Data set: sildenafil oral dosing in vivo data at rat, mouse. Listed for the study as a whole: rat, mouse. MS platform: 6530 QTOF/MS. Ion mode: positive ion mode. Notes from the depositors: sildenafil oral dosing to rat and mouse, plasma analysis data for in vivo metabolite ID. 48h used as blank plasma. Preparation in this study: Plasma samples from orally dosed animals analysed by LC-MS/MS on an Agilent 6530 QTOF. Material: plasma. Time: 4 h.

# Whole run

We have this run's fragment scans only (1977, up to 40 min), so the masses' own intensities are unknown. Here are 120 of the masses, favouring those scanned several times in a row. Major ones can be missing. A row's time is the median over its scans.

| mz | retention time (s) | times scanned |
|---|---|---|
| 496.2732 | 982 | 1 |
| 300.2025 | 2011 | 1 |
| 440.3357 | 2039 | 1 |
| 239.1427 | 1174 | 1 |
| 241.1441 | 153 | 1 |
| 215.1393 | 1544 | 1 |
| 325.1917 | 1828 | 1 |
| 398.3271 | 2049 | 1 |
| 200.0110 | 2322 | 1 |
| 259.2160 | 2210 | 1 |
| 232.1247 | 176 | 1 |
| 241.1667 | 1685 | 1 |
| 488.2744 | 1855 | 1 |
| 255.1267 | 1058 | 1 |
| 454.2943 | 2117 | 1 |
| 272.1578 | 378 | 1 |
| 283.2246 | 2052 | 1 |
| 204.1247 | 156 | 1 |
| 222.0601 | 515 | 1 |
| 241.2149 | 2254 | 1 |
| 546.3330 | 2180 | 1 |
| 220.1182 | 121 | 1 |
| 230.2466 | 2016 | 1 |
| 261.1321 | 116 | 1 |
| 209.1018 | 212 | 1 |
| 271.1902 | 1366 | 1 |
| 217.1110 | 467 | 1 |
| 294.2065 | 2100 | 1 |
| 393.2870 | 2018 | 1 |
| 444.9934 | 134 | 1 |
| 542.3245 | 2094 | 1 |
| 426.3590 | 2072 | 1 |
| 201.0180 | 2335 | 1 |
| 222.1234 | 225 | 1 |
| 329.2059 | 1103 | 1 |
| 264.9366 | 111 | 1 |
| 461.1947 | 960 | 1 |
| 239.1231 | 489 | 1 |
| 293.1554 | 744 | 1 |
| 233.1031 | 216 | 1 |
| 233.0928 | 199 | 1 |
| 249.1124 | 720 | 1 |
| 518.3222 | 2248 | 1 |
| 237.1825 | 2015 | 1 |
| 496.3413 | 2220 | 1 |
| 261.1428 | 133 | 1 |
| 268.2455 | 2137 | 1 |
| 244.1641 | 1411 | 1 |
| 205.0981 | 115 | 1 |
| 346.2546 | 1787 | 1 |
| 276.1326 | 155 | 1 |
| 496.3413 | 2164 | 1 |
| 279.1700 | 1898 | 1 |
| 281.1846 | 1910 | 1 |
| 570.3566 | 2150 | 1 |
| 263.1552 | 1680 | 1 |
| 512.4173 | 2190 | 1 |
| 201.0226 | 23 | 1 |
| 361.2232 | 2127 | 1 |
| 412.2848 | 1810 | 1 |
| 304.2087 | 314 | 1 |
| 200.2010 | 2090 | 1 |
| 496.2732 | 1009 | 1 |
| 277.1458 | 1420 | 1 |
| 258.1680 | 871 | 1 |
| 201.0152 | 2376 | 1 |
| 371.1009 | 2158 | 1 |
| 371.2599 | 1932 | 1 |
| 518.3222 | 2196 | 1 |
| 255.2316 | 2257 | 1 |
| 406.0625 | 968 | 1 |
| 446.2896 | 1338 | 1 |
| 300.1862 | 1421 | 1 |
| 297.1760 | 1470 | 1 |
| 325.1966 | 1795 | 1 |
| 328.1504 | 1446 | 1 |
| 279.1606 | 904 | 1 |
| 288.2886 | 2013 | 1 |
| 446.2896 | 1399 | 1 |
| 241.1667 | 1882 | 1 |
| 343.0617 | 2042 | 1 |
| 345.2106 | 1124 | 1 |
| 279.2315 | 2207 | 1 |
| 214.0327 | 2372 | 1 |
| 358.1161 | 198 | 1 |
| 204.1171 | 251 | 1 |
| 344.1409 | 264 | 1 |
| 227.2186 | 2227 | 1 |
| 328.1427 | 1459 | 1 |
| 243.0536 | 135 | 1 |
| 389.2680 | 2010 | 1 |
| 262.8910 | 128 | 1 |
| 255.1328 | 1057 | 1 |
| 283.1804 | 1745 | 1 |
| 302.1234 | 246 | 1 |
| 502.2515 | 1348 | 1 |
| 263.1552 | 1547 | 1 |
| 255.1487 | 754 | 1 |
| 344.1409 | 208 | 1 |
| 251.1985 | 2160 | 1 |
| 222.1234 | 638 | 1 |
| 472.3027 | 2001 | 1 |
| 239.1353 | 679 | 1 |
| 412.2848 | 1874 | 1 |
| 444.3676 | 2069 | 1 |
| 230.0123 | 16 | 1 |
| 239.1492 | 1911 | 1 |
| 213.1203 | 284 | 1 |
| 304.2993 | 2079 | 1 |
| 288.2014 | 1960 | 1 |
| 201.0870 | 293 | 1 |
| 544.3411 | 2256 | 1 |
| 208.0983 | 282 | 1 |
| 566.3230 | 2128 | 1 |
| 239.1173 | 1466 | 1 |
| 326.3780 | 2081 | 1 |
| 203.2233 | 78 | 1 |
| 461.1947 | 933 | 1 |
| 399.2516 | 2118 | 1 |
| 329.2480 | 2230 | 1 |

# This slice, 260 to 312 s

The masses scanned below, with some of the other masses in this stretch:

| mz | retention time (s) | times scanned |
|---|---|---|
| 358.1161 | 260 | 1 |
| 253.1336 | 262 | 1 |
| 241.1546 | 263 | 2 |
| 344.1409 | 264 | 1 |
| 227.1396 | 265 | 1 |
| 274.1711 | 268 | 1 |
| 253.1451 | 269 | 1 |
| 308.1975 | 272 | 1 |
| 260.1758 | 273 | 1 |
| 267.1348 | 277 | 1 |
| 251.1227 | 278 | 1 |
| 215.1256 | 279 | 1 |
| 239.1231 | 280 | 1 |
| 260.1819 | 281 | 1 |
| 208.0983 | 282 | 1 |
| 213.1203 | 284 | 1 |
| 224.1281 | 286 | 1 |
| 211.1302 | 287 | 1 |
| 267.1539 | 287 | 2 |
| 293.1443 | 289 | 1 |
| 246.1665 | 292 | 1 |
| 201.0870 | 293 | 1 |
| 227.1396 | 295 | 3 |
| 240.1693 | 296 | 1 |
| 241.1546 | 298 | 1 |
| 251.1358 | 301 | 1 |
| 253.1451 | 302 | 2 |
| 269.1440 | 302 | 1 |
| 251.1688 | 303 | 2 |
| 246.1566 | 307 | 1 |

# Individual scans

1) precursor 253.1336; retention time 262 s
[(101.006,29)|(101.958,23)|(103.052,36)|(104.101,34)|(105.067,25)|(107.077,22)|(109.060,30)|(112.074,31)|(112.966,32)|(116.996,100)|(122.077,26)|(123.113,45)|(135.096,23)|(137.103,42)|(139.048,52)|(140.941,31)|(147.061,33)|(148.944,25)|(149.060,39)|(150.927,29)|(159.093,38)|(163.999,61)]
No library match. No confident formula. Precursor loses C6H10O4 to 107.077.

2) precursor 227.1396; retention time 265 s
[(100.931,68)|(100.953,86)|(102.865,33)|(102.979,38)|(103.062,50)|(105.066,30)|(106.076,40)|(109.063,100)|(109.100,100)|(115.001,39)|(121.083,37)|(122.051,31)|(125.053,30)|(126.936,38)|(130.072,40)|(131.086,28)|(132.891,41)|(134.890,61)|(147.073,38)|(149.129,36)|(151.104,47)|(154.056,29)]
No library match. No confident formula. By mass alone: 131.086 C10H11+.

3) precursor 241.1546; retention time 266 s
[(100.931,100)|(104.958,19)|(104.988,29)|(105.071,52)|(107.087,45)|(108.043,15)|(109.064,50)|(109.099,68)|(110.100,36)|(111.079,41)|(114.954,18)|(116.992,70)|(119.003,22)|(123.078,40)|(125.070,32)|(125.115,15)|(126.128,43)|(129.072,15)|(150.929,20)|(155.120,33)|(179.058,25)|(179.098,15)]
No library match. No confident formula. By mass alone: 126.128 C8H16N+, 107.087 C8H11+.

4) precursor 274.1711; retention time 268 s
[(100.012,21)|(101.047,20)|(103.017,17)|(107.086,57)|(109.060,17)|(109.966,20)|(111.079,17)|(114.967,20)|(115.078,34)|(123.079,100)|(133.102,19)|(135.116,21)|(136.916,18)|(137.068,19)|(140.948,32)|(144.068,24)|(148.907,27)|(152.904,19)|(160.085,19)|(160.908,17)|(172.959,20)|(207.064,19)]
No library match. No confident formula.

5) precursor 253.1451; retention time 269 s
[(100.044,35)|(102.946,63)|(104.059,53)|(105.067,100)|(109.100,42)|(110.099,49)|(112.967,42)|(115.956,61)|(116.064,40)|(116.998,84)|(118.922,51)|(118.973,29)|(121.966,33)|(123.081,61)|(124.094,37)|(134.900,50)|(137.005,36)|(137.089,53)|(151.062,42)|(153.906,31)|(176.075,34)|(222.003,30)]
Ion formula probably C14H21O4+. This spectrum alone may not be enough to confirm it. Some main peaks are unassigned, so the spectrum may be mixed.

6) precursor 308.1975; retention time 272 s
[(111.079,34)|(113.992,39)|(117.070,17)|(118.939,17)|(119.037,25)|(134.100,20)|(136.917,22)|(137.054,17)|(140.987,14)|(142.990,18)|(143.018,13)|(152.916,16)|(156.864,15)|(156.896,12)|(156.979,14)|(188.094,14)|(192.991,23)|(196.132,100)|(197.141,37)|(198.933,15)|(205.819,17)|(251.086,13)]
Ion formula probably C16H26N3O3+. Some main peaks are unassigned, so the spectrum may be mixed.

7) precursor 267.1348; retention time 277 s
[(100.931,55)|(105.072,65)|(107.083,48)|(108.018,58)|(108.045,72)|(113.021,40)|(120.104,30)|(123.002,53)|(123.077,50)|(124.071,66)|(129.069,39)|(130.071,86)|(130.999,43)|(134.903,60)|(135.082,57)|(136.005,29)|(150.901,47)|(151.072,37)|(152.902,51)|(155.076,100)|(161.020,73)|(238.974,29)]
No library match. No confident formula. By mass alone: 108.045 C6H6NO+.

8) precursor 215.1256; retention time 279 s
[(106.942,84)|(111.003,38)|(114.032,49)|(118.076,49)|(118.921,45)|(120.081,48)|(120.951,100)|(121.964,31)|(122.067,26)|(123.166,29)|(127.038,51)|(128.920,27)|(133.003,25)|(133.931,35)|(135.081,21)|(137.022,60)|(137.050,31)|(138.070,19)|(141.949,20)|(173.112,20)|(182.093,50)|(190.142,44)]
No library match. No confident formula. By mass alone: 120.081 C8H10N+. Commonly read as 120.081 (phenylalanine immonium), though other structures fit.

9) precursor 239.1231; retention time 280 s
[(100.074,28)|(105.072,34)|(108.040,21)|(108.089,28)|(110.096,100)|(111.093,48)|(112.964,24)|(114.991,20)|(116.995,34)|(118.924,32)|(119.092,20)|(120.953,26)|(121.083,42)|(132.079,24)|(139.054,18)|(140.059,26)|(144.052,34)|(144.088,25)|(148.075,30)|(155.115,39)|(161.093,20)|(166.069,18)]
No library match. No confident formula. By mass alone: 111.093 C6H11N2+.

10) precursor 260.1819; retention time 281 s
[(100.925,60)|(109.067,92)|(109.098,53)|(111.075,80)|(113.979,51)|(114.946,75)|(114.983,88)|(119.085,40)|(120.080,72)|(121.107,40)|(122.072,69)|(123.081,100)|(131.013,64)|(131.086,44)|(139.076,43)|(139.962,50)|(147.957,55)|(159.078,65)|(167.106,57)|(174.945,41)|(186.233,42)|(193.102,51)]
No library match. No confident formula.

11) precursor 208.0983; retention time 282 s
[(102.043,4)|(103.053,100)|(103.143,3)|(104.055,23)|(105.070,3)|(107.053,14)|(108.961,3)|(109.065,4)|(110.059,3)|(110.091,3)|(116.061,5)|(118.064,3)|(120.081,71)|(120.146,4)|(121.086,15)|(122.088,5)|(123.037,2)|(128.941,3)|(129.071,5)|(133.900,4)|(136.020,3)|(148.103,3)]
Likely formula C11H13NO3 ([M+H]+, ion C11H14NO3+). (p = 0.93) Likely class: Carboxylic acids and derivatives.

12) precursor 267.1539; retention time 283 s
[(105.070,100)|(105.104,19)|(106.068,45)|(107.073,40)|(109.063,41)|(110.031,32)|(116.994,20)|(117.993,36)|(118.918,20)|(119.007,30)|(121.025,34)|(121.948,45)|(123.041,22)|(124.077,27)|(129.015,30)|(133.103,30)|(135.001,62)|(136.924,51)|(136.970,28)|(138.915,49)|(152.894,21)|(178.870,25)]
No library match. No confident formula. By mass alone: 124.077 C7H10NO+, 105.070 C8H9+.

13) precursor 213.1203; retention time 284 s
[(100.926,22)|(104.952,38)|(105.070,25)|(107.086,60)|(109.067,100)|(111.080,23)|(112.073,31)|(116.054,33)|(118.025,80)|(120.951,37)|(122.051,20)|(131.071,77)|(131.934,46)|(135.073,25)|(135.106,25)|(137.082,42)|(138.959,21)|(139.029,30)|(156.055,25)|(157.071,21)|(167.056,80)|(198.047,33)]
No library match. No confident formula. Precursor loses C6H6 to 135.073.

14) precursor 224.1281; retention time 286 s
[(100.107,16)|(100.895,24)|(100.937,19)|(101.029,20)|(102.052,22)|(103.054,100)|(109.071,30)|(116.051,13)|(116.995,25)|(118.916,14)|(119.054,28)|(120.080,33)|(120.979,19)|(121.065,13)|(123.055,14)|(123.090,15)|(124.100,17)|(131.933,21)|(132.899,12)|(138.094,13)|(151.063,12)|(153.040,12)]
Ion formula probably C12H18NO3+. Some main peaks are unassigned, so the spectrum may be mixed.

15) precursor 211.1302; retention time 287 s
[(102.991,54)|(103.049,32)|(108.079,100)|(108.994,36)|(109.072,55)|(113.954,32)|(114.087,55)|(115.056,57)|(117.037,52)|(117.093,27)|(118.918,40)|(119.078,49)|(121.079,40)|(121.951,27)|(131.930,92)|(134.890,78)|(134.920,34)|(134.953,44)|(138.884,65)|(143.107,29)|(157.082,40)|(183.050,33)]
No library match. No confident formula.

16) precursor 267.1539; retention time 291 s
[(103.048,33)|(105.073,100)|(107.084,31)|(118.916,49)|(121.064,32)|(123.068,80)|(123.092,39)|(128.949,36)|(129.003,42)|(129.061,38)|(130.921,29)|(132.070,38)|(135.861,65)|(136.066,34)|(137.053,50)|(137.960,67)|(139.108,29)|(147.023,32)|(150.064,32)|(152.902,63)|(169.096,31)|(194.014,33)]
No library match. No confident formula.

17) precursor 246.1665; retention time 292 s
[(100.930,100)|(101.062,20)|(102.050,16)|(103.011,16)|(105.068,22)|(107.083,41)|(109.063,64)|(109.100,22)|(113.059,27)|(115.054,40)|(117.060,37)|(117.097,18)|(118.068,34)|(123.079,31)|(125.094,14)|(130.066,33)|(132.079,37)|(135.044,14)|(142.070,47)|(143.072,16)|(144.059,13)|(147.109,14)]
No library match. No confident formula.

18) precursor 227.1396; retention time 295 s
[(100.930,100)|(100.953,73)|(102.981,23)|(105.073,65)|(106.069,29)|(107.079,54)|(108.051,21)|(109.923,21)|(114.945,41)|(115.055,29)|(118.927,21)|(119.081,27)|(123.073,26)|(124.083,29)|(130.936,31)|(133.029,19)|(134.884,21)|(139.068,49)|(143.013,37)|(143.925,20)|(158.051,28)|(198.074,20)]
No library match. No confident formula.

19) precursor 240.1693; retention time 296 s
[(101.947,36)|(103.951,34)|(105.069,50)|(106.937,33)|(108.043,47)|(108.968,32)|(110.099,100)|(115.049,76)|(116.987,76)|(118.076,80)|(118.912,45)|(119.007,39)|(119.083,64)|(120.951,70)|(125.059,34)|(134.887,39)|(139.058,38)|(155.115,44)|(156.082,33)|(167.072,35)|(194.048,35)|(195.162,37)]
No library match. No confident formula. By mass alone: 115.049 C4H7N2O2+.

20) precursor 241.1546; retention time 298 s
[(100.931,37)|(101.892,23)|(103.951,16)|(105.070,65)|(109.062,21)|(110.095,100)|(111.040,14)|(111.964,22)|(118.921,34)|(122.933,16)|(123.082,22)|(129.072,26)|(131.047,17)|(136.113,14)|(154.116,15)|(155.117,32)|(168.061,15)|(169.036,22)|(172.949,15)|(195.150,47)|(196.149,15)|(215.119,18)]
Ion formula probably C12H21N2O3+. Some main peaks are unassigned, so the spectrum may be mixed.

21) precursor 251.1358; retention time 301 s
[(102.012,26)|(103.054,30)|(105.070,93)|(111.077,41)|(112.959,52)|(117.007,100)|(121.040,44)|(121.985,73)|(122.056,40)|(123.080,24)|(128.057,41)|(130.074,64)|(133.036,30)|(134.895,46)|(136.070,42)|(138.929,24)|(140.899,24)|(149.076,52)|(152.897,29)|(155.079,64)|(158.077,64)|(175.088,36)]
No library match. No confident formula.

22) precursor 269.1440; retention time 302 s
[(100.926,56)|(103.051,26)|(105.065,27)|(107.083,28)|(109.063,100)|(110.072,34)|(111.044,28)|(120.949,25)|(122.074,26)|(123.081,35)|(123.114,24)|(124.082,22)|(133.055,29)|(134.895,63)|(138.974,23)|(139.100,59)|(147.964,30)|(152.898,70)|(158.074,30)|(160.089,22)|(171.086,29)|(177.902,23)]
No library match. No confident formula. By mass alone: 105.065 C3H9N2O2+.

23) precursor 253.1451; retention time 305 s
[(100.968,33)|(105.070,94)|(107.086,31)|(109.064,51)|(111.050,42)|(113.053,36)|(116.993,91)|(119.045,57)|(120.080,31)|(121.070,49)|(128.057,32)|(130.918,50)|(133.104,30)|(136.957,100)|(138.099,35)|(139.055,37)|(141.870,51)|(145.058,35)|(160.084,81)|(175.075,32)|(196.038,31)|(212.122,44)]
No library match. No confident formula. Precursor loses C6H10O4 to 107.086. By mass alone: 120.080 C8H10N+, 107.086 C8H11+, 105.070 C8H9+. Commonly read as 120.080 (phenylalanine immonium), though other structures fit.

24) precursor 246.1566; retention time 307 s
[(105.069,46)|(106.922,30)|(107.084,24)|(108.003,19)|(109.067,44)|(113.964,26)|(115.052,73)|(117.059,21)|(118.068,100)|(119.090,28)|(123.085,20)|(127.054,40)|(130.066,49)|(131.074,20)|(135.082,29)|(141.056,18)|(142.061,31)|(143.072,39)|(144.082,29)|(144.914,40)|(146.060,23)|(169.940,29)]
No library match. No confident formula.

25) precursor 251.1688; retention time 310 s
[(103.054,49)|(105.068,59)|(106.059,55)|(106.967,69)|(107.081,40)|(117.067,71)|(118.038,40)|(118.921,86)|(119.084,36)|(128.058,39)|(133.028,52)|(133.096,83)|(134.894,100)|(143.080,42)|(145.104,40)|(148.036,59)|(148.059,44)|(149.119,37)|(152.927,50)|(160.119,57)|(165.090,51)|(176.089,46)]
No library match. No confident formula. By mass alone: 133.096 C5H13N2O2+, 107.081 C3H11N2O2+.

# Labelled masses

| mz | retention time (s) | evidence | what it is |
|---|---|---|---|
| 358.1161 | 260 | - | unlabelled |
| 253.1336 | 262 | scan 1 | unlabelled |
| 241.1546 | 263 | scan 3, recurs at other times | unlabelled (perhaps background, or a peak's tail) |
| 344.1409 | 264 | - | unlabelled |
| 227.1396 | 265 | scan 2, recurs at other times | unlabelled (perhaps background, or a peak's tail) |
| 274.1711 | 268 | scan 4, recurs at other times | unlabelled (perhaps background, or a peak's tail) |
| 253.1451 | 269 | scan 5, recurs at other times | tentatively C14H21O4+ (the spectrum may be mixed) (perhaps background, or a peak's tail) |
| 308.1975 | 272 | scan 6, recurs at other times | tentatively C16H26N3O3+ (the spectrum may be mixed) (perhaps background, or a peak's tail) |
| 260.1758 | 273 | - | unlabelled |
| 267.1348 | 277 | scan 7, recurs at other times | unlabelled (perhaps background, or a peak's tail) |
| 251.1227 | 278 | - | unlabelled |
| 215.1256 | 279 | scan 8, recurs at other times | unlabelled (perhaps background, or a peak's tail) |
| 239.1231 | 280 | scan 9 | unlabelled |
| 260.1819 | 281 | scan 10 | unlabelled |
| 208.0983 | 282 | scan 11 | probably C11H13NO3 [M+H]+ |
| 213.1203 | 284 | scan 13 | unlabelled |
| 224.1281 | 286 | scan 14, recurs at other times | tentatively C12H18NO3+ (the spectrum may be mixed) (perhaps background, or a peak's tail) |
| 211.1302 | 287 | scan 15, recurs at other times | unlabelled (perhaps background, or a peak's tail) |
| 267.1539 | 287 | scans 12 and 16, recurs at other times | unlabelled (perhaps background, or a peak's tail) |
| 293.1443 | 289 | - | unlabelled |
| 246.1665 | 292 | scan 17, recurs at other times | unlabelled (perhaps background, or a peak's tail) |
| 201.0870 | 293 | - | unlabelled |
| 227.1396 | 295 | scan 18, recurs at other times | unlabelled (perhaps background, or a peak's tail) |
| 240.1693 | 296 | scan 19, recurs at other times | unlabelled (perhaps background, or a peak's tail) |
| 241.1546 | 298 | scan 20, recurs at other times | tentatively C12H21N2O3+ (the spectrum may be mixed) (perhaps background, or a peak's tail) |
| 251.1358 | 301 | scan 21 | unlabelled |
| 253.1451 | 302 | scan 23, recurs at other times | unlabelled (perhaps background, or a peak's tail) |
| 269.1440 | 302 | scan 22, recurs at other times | unlabelled (perhaps background, or a peak's tail) |
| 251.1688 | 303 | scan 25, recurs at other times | unlabelled (perhaps background, or a peak's tail) |
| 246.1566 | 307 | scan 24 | unlabelled |